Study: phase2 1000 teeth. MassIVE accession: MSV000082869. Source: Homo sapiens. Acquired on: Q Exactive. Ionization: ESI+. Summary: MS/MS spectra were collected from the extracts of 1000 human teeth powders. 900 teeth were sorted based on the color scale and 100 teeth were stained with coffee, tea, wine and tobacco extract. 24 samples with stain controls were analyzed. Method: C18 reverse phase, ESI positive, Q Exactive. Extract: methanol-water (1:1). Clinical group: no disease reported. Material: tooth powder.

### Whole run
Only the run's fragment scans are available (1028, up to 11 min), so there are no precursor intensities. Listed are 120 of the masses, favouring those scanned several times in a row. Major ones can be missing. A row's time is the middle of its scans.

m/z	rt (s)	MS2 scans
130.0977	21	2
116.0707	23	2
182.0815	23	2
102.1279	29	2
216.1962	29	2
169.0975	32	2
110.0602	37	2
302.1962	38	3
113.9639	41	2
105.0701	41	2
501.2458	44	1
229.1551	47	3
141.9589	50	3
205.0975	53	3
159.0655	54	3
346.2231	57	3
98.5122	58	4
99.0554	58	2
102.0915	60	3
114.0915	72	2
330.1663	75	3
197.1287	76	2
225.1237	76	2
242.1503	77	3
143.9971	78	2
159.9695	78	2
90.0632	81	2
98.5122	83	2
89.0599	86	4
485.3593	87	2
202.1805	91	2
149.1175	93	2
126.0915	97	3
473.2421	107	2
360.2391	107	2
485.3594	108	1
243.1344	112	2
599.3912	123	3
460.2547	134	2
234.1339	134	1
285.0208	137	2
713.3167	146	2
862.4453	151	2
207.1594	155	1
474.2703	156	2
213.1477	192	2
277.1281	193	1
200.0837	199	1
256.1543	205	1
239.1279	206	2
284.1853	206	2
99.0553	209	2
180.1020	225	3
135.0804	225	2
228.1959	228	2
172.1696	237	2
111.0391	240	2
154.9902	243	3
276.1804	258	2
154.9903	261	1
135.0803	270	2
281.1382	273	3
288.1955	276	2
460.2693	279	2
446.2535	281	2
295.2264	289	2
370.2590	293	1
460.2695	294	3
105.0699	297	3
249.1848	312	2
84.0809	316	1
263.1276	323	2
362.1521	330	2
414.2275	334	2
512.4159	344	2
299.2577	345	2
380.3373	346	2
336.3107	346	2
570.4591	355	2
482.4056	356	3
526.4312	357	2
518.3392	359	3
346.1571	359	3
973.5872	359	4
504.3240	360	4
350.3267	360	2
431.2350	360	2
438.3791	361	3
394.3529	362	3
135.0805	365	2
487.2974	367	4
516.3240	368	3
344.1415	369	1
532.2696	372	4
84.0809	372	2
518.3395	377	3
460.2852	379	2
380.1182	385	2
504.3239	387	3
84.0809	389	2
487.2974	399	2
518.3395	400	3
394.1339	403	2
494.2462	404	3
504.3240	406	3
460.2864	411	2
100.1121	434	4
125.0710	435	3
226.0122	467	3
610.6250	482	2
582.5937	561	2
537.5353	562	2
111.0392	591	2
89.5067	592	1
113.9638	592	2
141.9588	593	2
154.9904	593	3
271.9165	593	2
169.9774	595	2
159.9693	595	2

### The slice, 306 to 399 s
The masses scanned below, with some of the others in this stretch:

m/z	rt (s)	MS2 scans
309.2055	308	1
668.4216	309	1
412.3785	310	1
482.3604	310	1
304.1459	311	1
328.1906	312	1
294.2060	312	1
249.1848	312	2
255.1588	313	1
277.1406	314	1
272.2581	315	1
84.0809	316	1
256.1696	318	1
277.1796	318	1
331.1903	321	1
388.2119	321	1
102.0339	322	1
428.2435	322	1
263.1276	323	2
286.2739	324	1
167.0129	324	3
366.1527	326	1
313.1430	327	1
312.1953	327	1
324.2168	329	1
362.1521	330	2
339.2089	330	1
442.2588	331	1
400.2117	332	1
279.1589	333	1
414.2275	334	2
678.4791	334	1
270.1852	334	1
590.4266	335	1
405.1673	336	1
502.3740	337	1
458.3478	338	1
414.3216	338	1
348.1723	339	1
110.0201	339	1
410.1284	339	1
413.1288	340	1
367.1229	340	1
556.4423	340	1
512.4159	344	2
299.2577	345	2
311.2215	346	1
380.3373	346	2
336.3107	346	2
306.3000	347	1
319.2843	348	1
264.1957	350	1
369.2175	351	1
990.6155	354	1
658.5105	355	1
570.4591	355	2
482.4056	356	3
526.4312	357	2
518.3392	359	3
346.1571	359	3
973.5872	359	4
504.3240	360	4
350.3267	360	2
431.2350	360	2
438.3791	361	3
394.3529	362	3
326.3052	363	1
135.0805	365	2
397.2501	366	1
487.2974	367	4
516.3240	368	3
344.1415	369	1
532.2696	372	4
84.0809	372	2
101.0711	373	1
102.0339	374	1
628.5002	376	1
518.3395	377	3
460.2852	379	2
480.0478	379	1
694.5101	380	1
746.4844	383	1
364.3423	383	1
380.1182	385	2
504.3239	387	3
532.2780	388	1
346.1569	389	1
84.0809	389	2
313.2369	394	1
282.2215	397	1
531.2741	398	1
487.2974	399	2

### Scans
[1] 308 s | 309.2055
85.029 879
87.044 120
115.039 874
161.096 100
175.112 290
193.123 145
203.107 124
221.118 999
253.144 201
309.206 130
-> C18H29O4+; most likely C18H28O4 as [M+H]+. No structure assigned. Confidence 0.84.
Peak assignments:
85.029: C4H5O2+
87.044: C4H7O2+
115.039: C5H7O3+
161.096: C11H13O+
175.112: C12H15O+
193.123: C12H17O2+
221.118: C13H17O3+
253.144: C14H21O4+
309.206: precursor

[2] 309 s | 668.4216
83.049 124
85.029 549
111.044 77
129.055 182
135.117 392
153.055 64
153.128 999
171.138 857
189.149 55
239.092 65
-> C32H62NO13+; most likely C32H58O13 as [M+NH4]+. No structure assigned. Confidence 0.99.
Possible structures for C32H58O13 [M+NH4]+ (probability):
Rha-Rha-C10-C10, CCCCCCCC(CC(=O)O)OC(=O)CC(CCCCCCC)OC1OC(C)C(O)C(O)C1OC1OC(C)C(O)C(O)C1O 0.44
CCCCCCCC(CC(=O)O)OC(=O)CC(CCCCCCC)OC1OC(C)C(O)C(OC2OC(C)C(O)C(O)C2O)C1O 0.15
not listed 0.41
Peak assignments:
83.049: C5H7O+
85.029: C4H5O2+
111.044: C6H7O2+
129.055: C6H9O3+
135.117: C10H15+
153.055: C8H9O3+
153.128: C10H17O+
171.138: C10H19O2+
189.149: C10H21O3+
239.092: C12H15O5+

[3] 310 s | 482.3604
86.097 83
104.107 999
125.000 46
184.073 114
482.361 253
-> Likely the lipid LPC O-16:0 (C24H52NO6P, [M+H]+). Confidence 0.84.
Peak assignments:
86.097: C5H12N+
104.107: C5H14NO+
125.000: C2H6O4P+
184.073: C5H15NO4P+
482.361: precursor

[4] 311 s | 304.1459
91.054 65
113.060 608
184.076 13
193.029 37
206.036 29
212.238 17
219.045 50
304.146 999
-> Low-mass fragments fit 91.054 C7H7+. Tentative formulas, best first: C17H23NO2P+ 0.78. The first would be C17H22NO2P as [M+H]+.

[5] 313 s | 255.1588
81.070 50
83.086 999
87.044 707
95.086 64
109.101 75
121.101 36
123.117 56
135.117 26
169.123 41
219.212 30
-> C14H23O4+; most likely C14H22O4 as [M+H]+. No structure assigned. Confidence 0.86.
Possible structures for C14H22O4 [M+H]+ (probability):
6-(2-methylprop-2-enoyloxy)hexyl 2-methylprop-2-enoate, C=C(C)C(=O)OCCCCCCOC(=O)C(=C)C 0.47
6-but-2-enoyloxyhexyl but-2-enoate, CC=CC(=O)OCCCCCCOC(=O)C=CC 0.13
C=C(C)C(=O)OCCC(C)CCOC(=O)C(=C)C 0.04
not listed 0.36
Peak assignments:
81.070: C6H9+
83.086: C6H11+
87.044: C4H7O2+
95.086: C7H11+
109.101: C8H13+
123.117: C9H15+
169.123: C10H17O2+

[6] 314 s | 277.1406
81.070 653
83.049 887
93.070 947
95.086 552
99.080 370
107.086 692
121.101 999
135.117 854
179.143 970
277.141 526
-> Appears at about the same time as scan 5, and the two masses fit one molecule, C14H22O4, as [M+H]+ there and [M+Na]+ here. The ion is then C14H22NaO4+.
Peak assignments:
81.070: C6H9+
83.049: C5H7O+
93.070: C7H9+
95.086: C7H11+
99.080: C6H11O+
107.086: C8H11+
121.101: C9H13+
135.117: C10H15+
179.143: C12H19O+
277.141: precursor

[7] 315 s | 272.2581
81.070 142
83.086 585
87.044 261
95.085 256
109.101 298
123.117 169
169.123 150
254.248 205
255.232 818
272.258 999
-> Tentatively Myristoyl Ethanolamide, CCCCCCCCCCCCCC(=O)NCCO or a related isomer (C16H33NO2, [M+H]+). Confidence 0.61. Class: Organonitrogen compounds.
Peak assignments:
81.070: C6H9+
83.086: C6H11+
87.044: C4H7O2+
95.085: C7H11+
109.101: C8H13+
123.117: C9H15+
254.248: C16H32NO+
255.232: C16H31O2+
272.258: precursor

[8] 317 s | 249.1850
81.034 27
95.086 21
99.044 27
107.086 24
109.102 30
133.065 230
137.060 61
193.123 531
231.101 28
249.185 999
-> Tentatively 3',5'-Bis(tert-butyl)-4'-hydroxyacetophenone, CC(=O)c1cc(C(C)(C)C)c(O)c(C(C)(C)C)c1 (C16H24O2, [M+H]+). Confidence 0.57.
Possible structures for C16H24O2 [M+H]+ (probability):
3',5'-Bis(tert-butyl)-4'-hydroxyacetophenone, CC(=O)c1cc(C(C)(C)C)c(O)c(C(C)(C)C)c1 0.57
2,5-bis(3-methylbutyl)cyclohexa-2,5-diene-1,4-dione, CC(C)CCC1=CC(=O)C(CCC(C)C)=CC1=O 0.05
1-(3,5-dibutyl-4-hydroxyphenyl)ethanone, CCCCc1cc(C(C)=O)cc(CCCC)c1O 0.03
not listed 0.35
Peak assignments:
81.034: C5H5O+
95.086: C7H11+
99.044: C5H7O2+
107.086: C8H11+
109.102: C8H13+
133.065: C9H9O+
137.060: C8H9O2+
193.123: C12H17O2+
249.185: precursor

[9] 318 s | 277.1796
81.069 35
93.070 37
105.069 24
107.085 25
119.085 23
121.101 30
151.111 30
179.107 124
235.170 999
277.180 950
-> C17H25O3+; most likely C17H24O3 as [M+H]+. No structure assigned. Confidence 0.73.
Possible structures for C17H24O3 [M+H]+ (probability):
(3,6-ditert-butyl-2-formylphenyl) acetate, CC(=O)Oc1c(C(C)(C)C)ccc(C(C)(C)C)c1C=O 0.09
(2,6-ditert-butyl-4-formylphenyl) acetate, CC(=O)Oc1c(C(C)(C)C)cc(C=O)cc1C(C)(C)C 0.04
CC(=O)OC=C1C=C(C(C)(C)C)C(=O)C(C(C)(C)C)=C1 0.03
not listed 0.84
Peak assignments:
179.107: C11H15O2+
235.170: C15H23O2+
277.180: precursor

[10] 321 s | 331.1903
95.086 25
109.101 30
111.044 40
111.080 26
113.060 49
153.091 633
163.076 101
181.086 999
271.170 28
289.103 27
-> The ion is C20H27O4+. Confidence 0.99.
Peak assignments:
113.060: C6H9O2+
153.091: C9H13O2+
163.076: C10H11O2+
181.086: C10H13O3+

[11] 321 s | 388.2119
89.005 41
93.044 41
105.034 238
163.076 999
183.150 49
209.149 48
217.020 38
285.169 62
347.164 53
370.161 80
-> The ion is C22H30NO5+. Confidence 0.93.
Peak assignments:
105.034: C7H5O+
163.076: C10H11O2+
285.169: C15H25O5+

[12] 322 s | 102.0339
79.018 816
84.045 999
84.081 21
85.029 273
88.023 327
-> Unknown.

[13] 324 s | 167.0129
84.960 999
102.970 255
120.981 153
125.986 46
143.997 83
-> Reads as inorganic or metal-containing ion. Confidence 0.80.

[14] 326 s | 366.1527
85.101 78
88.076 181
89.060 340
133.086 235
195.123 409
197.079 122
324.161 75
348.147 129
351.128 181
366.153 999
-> Best ion formula, uncertain: C22H24NO2S+. This ion alone may not settle the call.

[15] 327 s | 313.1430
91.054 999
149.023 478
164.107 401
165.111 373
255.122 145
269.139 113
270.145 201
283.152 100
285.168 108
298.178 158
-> C19H21O4+; most likely C19H20O4 as [M+H]+. No structure assigned.

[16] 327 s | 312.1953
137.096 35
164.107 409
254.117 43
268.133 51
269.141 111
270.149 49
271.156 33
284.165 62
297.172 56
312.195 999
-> Tentatively CC1=CC(=O)C(C(C)C)=CC1=Nc1cc(C(C)C)c(O)cc1C or a related isomer (C20H25NO2, [M+H]+). Confidence 0.51.
Possible structures for C20H25NO2 [M+H]+ (probability):
CC1=CC(=O)C(C(C)C)=CC1=Nc1cc(C(C)C)c(O)cc1C 0.41
not listed 0.59
Peak assignments:
137.096: C9H13O+
164.107: C10H14NO+
254.117: C16H16NO2+
268.133: C17H18NO2+
269.141: C17H19NO2+•
270.149: C17H20NO2+
284.165: C18H22NO2+
297.172: C19H23NO2+•
312.195: precursor

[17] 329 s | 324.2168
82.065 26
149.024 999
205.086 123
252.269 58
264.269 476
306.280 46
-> Tentatively 2-O-(3-methylbutyl) 1-O-pentyl benzene-1,2-dicarboxylate, CCCCCOC(=O)c1ccccc1C(=O)OCCC(C)C or a related isomer (C18H26O4, [M+NH4]+). Confidence 0.51.
Peak assignments:
149.024: C8H5O3+

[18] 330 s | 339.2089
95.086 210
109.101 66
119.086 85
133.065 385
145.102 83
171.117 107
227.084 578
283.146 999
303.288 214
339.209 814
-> Neutral losses: C4H8 to 283.146. Low-mass fragments fit 171.117 C13H15+, 145.102 C11H13+, 119.086 C9H11+, 109.101 C8H13+, 95.086 C7H11+. Tentative formulas, best first: C20H32ClO2+ 0.10.

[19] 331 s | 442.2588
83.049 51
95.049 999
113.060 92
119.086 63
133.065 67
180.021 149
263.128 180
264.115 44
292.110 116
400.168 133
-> Best ion formula, uncertain: C26H36NO5+. This scan alone may not settle the call. Confidence 0.79.
Peak assignments:
83.049: C5H7O+
95.049: C6H7O+
113.060: C6H9O2+
119.086: C9H11+
133.065: C9H9O+
263.128: C15H19O4+

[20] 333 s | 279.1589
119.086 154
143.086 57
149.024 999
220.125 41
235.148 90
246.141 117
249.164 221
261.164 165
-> Tentatively Dibutyl phthalate, CCCCOC(=O)c1ccccc1C(=O)OCCCC or a related isomer (C16H22O4, [M+H]+). Confidence 0.60. Class: Benzene and substituted derivatives.
Possible structures for C16H22O4 [M+H]+ (probability):
Dibutyl phthalate, CCCCOC(=O)c1ccccc1C(=O)OCCCC 0.19
Octyl hydrogen phthalate, CCCCCCCCOC(=O)c1ccccc1C(=O)O 0.03
not listed 0.78
Peak assignments:
119.086: C9H11+
143.086: C11H11+
149.024: C8H5O3+

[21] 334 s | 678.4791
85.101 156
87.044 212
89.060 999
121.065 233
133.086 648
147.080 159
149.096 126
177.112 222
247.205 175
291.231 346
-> Tentatively CCCCCCCCCc1ccc(OCCOCCOCCOCCOCCOCCOCCOCCOCCOCCO)cc1 or a related isomer (C35H64O11, [M+NH4]+). Confidence 0.52. Class: Phenol ethers.
Possible structures for C35H64O11 [M+NH4]+ (probability):
CCCCCCCCCc1ccc(OCCOCCOCCOCCOCCOCCOCCOCCOCCOCCO)cc1 0.18
CCCCCCC(C)(C)c1ccc(OCCOCCOCCOCCOCCOCCOCCOCCOCCOCCO)cc1 0.14
CC(C)CC(C)CC(C)c1ccc(OCCOCCOCCOCCOCCOCCOCCOCCOCCOCCO)cc1 0.06
not listed 0.62
Peak assignments:
85.101: C6H13+
87.044: C4H7O2+
89.060: C4H9O2+
121.065: C8H9O+
133.086: C6H13O3+
147.080: C10H11O+
149.096: C10H13O+
177.112: C8H17O4+
247.205: C17H27O+
291.231: C19H31O2+

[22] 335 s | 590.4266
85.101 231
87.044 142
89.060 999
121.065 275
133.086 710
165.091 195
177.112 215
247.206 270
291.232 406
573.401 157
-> Tentatively CCCCCCCCCc1ccc(OCCOCCOCCOCCOCCOCCOCCOCCO)cc1 or a related isomer (C31H56O9, [M+NH4]+). Confidence 0.52. Class: Phenol ethers.
Possible structures for C31H56O9 [M+NH4]+ (probability):
CCCCCCCCCc1ccc(OCCOCCOCCOCCOCCOCCOCCOCCO)cc1 0.30
CCCCCCC(C)(C)c1ccc(OCCOCCOCCOCCOCCOCCOCCOCCO)cc1 0.20
not listed 0.50
Peak assignments:
85.101: C6H13+
87.044: C4H7O2+
121.065: C8H9O+
165.091: C10H13O2+
247.206: C17H27O+
291.232: C19H31O2+
573.401: C31H57O9+

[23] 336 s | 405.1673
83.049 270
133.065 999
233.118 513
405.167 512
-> Best ion formula, uncertain: C23H26NaO5+. This scan alone may not settle the call. Confidence 0.69.
Possible structures for C23H26O5 [M+Na]+ (probability):
COc1ccc(C2CC(=O)c3c(OC)cc(OC)c(CC=C(C)C)c3O2)cc1 0.13
not listed 0.87
Peak assignments:
83.049: C5H7O+
133.065: C9H9O+
233.118: C14H17O3+
405.167: precursor

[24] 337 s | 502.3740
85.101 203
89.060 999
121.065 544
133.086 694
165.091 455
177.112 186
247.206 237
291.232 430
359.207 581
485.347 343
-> C27H52NO7+; most likely C27H48O7 as [M+NH4]+. No structure assigned. Confidence 1.00. Class: Benzene and substituted derivatives.
Possible structures for C27H48O7 [M+NH4]+ (probability):
CCCCCCC(C)(C)c1ccc(OCCOCCOCCOCCOCCOCCO)cc1 0.21
CCCCCCCCCc1ccc(OCCOCCOCCOCCOCCOCCO)cc1 0.14
not listed 0.65
Peak assignments:
85.101: C6H13+
121.065: C8H9O+
165.091: C10H13O2+
247.206: C17H27O+
359.207: C18H31O7+
485.347: C27H49O7+

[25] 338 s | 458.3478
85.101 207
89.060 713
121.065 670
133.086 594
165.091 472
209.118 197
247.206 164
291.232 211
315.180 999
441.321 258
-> C25H48NO6+; most likely C25H44O6 as [M+NH4]+. No structure assigned. Confidence 1.00. Class: Benzene and substituted derivatives.
Possible structures for C25H44O6 [M+NH4]+ (probability):
CCCCCCC(C)(C)c1ccc(OCCOCCOCCOCCOCCO)cc1 0.28
CCCCCCCCCc1ccc(OCCOCCOCCOCCOCCO)cc1 0.14
not listed 0.58
Peak assignments:
85.101: C6H13+
121.065: C8H9O+
165.091: C10H13O2+
209.118: C12H17O3+
247.206: C17H27O+
315.180: C16H27O6+
441.321: C25H45O6+

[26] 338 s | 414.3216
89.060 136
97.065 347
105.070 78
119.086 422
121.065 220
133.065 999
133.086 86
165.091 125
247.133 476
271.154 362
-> C23H44NO5+; most likely C23H40O5 as [M+NH4]+. No structure assigned. Confidence 0.99. Class: Phenol ethers.
Possible structures for C23H40O5 [M+NH4]+ (probability):
nonoxynol 4, CCCCCCCCCc1ccc(OCCOCCOCCOCCO)cc1 0.28
CCCCCCC(C)(C)c1ccc(OCCOCCOCCOCCO)cc1 0.24
not listed 0.48
Peak assignments:
97.065: C6H9O+
105.070: C8H9+
119.086: C9H11+
121.065: C8H9O+
133.065: C9H9O+
165.091: C10H13O2+
271.154: C14H23O5+

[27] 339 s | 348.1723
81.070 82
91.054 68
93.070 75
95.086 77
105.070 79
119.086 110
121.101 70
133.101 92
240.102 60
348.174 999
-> Best ion formula, uncertain: C20H27ClNO2+. This scan alone may not settle the call. Confidence 0.73.
Peak assignments:
81.070: C6H9+
91.054: C7H7+
93.070: C7H9+
95.086: C7H11+
105.070: C8H9+
119.086: C9H11+
121.101: C9H13+
133.101: C10H13+
348.174: precursor

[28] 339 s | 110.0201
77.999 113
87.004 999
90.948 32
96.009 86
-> Reads as inorganic or metal-containing ion. This scan alone may not settle the call. Confidence 0.90.

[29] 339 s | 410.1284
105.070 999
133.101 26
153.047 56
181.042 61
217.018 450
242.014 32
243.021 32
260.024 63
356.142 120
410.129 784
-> C21H26Cl2NO3+; most likely C21H25Cl2NO3 as [M+H]+. No structure assigned. Confidence 0.87.
Peak assignments:
105.070: C8H9+
153.047: C9H10Cl+
181.042: C10H10ClO+
217.018: C10H11Cl2O+
260.024: C11H12Cl2NO2+
356.142: C21H23ClNO2+
410.129: precursor

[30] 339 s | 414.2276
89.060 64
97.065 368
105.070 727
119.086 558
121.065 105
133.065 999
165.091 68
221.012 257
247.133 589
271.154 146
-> C24H32NO5+; most likely C24H28O5 as [M+NH4]+. No structure assigned. Confidence 0.87.
Peak assignments:
97.065: C6H9O+
105.070: C8H9+
119.086: C9H11+
121.065: C8H9O+
133.065: C9H9O+
165.091: C10H13O2+
247.133: C15H19O3+
271.154: C14H23O5+

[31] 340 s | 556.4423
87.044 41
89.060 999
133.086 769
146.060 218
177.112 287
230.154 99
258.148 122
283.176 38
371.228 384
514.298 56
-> The ion is C28H62NO9+. Confidence 1.00. Class: Organooxygen compounds.
Peak assignments:
87.044: C4H7O2+
89.060: C4H9O2+
133.086: C6H13O3+
177.112: C8H17O4+
230.154: C15H20NO+
371.228: C16H35O9+

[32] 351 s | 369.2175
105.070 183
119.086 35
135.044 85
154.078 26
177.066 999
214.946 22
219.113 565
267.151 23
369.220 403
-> C22H29N2O3+; most likely C22H28N2O3 as [M+H]+. No structure assigned. Confidence 0.87.
Peak assignments:
105.070: C8H9+
135.044: C8H7O2+
177.066: C9H9N2O2+
219.113: C12H15N2O2+
369.220: precursor

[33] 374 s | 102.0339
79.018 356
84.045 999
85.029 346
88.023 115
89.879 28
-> No annotation.

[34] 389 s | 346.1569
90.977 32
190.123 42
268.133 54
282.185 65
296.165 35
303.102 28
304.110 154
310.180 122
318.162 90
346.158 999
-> C20H25ClNO2+; most likely C20H24ClNO2 as [M+H]+. No structure assigned. Confidence 0.93.
Possible structures for C20H24ClNO2 [M+H]+ (probability):
CC1=C(Cl)C(=O)C(C(C)C)=CC1=Nc1cc(C(C)C)c(O)cc1C (in silico) 0.13
CC1=CC(=O)C(C(C)C)=CC1=Nc1c(C)cc(O)c(C(C)C)c1Cl (in silico) 0.04
not listed 0.83
Peak assignments:
190.123: C12H16NO+
268.133: C17H18NO2+
282.185: C19H24NO+
296.165: C19H22NO2+
303.102: C17H18ClNO2+•
304.110: C17H19ClNO2+
310.180: C20H24NO2+
318.162: C19H25ClNO+
346.158: precursor

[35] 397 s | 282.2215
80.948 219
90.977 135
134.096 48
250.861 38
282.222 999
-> Best ion formula, uncertain: C20H28N+.

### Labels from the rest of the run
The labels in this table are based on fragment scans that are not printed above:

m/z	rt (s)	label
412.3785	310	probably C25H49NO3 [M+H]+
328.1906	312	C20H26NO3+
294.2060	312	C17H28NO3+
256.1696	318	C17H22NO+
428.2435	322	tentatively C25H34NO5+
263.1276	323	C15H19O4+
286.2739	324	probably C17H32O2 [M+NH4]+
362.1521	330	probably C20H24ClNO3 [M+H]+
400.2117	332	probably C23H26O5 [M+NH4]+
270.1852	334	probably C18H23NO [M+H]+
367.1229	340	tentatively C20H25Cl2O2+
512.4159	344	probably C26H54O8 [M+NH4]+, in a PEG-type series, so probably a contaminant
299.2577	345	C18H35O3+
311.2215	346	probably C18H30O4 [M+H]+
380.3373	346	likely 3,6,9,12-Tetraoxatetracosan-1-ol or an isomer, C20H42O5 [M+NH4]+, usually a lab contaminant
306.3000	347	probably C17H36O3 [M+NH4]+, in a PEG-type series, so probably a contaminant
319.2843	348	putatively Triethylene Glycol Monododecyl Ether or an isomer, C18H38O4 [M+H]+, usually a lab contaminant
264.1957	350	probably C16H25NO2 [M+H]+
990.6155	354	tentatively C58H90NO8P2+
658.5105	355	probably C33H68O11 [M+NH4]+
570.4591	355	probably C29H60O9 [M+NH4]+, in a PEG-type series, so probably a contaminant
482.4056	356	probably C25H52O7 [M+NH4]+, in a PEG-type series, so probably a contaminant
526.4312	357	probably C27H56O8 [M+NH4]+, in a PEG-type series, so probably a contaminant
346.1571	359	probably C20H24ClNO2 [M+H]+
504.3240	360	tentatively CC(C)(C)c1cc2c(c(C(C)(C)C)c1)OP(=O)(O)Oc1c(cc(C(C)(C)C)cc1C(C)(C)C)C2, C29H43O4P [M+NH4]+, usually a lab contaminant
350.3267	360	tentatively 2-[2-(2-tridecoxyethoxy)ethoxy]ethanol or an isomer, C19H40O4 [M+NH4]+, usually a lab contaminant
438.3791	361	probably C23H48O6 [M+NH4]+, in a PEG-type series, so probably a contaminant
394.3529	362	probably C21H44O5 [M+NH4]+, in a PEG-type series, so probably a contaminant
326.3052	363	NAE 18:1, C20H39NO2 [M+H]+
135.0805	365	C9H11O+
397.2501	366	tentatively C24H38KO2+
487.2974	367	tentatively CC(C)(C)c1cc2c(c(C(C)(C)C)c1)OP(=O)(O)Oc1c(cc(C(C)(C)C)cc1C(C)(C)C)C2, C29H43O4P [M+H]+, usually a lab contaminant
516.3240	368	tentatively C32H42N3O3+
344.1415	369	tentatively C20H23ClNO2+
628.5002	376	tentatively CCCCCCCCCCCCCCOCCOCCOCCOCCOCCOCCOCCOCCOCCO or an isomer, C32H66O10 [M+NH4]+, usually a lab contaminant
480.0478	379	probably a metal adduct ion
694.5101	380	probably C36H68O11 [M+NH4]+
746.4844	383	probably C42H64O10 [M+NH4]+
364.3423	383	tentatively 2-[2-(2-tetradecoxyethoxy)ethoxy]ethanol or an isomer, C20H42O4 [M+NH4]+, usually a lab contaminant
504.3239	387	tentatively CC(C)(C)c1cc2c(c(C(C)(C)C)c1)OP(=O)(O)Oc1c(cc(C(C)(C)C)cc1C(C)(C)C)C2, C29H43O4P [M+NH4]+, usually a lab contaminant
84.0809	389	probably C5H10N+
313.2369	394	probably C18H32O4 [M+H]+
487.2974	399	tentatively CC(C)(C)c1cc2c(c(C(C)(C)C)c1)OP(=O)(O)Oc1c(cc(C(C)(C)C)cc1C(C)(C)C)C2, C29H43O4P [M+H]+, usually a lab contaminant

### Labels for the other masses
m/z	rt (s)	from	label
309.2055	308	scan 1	probably C18H28O4 [M+H]+
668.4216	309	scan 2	probably C32H58O13 [M+NH4]+
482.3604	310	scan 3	likely LPC O-16:0, C24H52NO6P [M+H]+
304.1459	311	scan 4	not assigned
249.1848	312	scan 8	tentatively 3',5'-Bis(tert-butyl)-4'-hydroxyacetophenone, C16H24O2 [M+H]+, usually a lab contaminant
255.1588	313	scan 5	probably C14H22O4 [M+H]+
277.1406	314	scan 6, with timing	probably [M+Na]+ of the molecule that gives 255.1588 (C14H22O4)
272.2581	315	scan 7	tentatively Myristoyl Ethanolamide or an isomer, C16H33NO2 [M+H]+
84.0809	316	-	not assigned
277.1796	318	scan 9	probably C17H24O3 [M+H]+
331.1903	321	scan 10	C20H27O4+
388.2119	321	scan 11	C22H30NO5+
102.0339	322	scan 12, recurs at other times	not assigned (perhaps background, or a peak's tail)
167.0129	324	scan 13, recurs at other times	probably an inorganic or metal-containing ion (perhaps background, or a peak's tail)
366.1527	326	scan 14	tentatively C22H24NO2S+
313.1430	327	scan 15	probably C19H20O4 [M+H]+
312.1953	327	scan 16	tentatively CC1=CC(=O)C(C(C)C)=CC1=Nc1cc(C(C)C)c(O)cc1C or an isomer, C20H25NO2 [M+H]+
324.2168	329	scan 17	tentatively 2-O-(3-methylbutyl) 1-O-pentyl benzene-1,2-dicarboxylate or an isomer, C18H26O4 [M+NH4]+, usually a lab contaminant
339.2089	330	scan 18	not assigned
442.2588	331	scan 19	tentatively C26H36NO5+
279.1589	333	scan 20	tentatively Dibutyl phthalate or an isomer, C16H22O4 [M+H]+, usually a lab contaminant
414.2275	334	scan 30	probably C24H28O5 [M+NH4]+
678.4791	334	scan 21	tentatively CCCCCCCCCc1ccc(OCCOCCOCCOCCOCCOCCOCCOCCOCCOCCO)cc1 or an isomer, C35H64O11 [M+NH4]+, usually a lab contaminant
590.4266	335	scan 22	tentatively CCCCCCCCCc1ccc(OCCOCCOCCOCCOCCOCCOCCOCCO)cc1 or an isomer, C31H56O9 [M+NH4]+, usually a lab contaminant
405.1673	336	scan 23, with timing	probably [M+Na]+ of the molecule that gives 400.2117 (C23H26O5)
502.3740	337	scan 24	probably C27H48O7 [M+NH4]+, in a PEG-type series, so probably a contaminant
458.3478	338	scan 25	probably C25H44O6 [M+NH4]+, in a PEG-type series, so probably a contaminant
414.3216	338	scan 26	probably C23H40O5 [M+NH4]+, in a PEG-type series, so probably a contaminant
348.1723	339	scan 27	tentatively C20H27ClNO2+
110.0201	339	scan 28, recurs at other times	probably an inorganic or metal-containing ion (perhaps background, or a peak's tail)
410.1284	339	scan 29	probably C21H25Cl2NO3 [M+H]+
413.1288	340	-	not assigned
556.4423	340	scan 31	C28H62NO9+, in a PEG-type series, so probably a contaminant
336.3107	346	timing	probably [M+NH4]+ of the molecule that gives 319.2843 (putatively Triethylene Glycol Monododecyl Ether or an isomer), usually a lab contaminant
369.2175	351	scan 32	probably C22H28N2O3 [M+H]+
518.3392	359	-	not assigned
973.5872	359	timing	probably [2M+H]+ of the molecule that gives 504.3240 (C29H43O4P), usually a lab contaminant
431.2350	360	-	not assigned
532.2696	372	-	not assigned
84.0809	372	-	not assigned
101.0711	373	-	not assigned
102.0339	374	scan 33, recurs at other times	not assigned (perhaps background, or a peak's tail)
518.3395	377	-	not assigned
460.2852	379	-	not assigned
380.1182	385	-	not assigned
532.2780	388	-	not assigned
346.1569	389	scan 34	probably C20H24ClNO2 [M+H]+
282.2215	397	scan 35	tentatively C20H28N+
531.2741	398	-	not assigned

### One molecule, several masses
- At 313 s, 2 masses probably come from one molecule, C14H22O4: 255.1588 [M+H]+ and 277.1406 [M+Na]+.
- At 332 s, 2 masses probably come from one molecule, C23H26O5: 400.2117 [M+NH4]+ and 405.1673 [M+Na]+.
- At 348 s, 2 masses probably come from one molecule, putatively Triethylene Glycol Monododecyl Ether or an isomer (C18H38O4), usually a lab contaminant: 319.2843 [M+H]+ and 336.3107 [M+NH4]+.
- At 360 s, 2 masses probably come from one molecule, tentatively CC(C)(C)c1cc2c(c(C(C)(C)C)c1)OP(=O)(O)Oc1c(cc(C(C)(C)C)cc1C(C)(C)C)C2 (C29H43O4P), usually a lab contaminant: 504.3240 [M+NH4]+ and 973.5872 [2M+H]+.